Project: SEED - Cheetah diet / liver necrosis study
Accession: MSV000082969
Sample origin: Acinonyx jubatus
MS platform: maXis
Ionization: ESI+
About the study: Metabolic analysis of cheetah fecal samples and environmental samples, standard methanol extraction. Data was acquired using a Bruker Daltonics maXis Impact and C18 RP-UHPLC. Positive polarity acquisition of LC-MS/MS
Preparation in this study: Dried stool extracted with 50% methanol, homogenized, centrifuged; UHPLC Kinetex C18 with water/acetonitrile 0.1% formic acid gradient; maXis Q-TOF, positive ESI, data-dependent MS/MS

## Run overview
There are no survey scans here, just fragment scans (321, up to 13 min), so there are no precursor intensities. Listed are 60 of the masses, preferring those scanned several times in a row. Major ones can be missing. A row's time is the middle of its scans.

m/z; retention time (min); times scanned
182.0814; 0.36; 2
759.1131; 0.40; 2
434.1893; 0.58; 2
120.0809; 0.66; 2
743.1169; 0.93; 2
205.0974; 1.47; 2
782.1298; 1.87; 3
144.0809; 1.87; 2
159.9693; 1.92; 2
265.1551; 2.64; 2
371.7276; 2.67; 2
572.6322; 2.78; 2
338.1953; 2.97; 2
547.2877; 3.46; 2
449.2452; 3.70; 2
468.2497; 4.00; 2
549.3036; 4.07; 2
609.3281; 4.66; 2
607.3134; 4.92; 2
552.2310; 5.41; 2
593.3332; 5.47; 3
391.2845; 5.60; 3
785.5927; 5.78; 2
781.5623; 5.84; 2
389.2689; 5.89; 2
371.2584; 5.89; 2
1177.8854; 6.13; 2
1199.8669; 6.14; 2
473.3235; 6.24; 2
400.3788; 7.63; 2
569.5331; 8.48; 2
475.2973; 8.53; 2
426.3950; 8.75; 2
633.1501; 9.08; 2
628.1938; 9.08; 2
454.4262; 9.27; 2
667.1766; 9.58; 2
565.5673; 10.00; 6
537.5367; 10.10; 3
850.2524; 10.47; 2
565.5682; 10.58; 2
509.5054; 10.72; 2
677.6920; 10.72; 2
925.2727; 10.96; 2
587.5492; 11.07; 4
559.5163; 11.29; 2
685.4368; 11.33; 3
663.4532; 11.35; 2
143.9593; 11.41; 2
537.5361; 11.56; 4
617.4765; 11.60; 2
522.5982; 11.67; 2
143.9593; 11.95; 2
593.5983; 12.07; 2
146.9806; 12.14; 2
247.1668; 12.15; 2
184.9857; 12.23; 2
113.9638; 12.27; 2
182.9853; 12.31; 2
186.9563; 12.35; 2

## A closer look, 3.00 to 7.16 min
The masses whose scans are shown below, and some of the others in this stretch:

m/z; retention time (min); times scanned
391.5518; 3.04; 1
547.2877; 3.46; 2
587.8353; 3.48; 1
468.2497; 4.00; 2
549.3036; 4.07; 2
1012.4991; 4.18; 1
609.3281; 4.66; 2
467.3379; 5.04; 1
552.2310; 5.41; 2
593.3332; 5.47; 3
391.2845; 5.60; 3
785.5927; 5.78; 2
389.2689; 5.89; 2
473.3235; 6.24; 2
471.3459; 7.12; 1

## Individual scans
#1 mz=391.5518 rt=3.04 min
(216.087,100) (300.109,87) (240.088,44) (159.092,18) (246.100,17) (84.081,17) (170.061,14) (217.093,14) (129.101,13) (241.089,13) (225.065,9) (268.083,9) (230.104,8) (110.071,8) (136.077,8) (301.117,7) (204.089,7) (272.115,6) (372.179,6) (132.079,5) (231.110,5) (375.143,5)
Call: By mass alone: 159.092 C10H11N2+, 110.071 C5H8N3+, 84.081 C5H10N+.

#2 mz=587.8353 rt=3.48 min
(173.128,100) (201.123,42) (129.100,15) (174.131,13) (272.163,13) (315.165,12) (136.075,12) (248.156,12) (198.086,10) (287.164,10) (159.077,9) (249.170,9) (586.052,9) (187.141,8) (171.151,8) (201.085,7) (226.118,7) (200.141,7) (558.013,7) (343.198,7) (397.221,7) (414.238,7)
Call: By mass alone: 159.077 C6H11N2O3+.

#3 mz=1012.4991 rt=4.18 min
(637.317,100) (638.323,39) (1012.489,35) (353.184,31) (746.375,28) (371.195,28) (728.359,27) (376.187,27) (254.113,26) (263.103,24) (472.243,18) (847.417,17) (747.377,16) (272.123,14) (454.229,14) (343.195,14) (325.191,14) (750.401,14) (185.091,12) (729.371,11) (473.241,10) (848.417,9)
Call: Ion C48H70N9O15+, likely [M+H]+ of C48H69N9O15; structure open. Confidence 0.81.
Peaks:
m/z 1012.489 precursor
m/z 847.417 C46H55N8O8+
m/z 353.184 C17H21N8O+
m/z 325.191 C20H25N2O2+
m/z 272.123 C11H18N3O5+
m/z 263.103 C13H15N2O4+
m/z 254.113 C11H16N3O4+
m/z 185.091 C6H11N5O2+•

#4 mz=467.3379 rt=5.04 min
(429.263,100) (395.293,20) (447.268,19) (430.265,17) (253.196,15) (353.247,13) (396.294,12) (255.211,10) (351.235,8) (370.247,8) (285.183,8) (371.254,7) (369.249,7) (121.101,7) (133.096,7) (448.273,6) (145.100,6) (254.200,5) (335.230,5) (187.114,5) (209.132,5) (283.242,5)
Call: Ion formula C27H47O6+; adduct and structure open. A better scan would help confirm this. Some main peaks are unassigned, so the spectrum may be mixed.

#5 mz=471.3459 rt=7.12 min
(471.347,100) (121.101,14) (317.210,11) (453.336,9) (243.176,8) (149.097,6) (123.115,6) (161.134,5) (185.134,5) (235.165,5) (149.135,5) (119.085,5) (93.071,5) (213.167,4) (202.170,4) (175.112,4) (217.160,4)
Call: Ion formula probably C30H47O4+.

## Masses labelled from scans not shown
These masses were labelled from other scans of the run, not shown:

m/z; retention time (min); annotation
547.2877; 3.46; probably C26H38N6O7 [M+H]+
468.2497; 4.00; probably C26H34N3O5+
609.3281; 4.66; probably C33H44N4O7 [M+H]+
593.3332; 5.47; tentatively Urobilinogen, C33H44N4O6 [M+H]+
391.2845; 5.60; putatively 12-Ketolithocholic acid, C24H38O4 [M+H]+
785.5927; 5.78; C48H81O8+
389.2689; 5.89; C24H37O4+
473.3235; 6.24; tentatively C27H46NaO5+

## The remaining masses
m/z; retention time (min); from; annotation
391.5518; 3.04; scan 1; unassigned
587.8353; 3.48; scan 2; unassigned
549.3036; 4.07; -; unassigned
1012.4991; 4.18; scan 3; probably C48H69N9O15 [M+H]+
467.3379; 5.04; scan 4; probably C27H47O6+ (the spectrum may be mixed)
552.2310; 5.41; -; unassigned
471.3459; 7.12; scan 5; tentatively C30H47O4+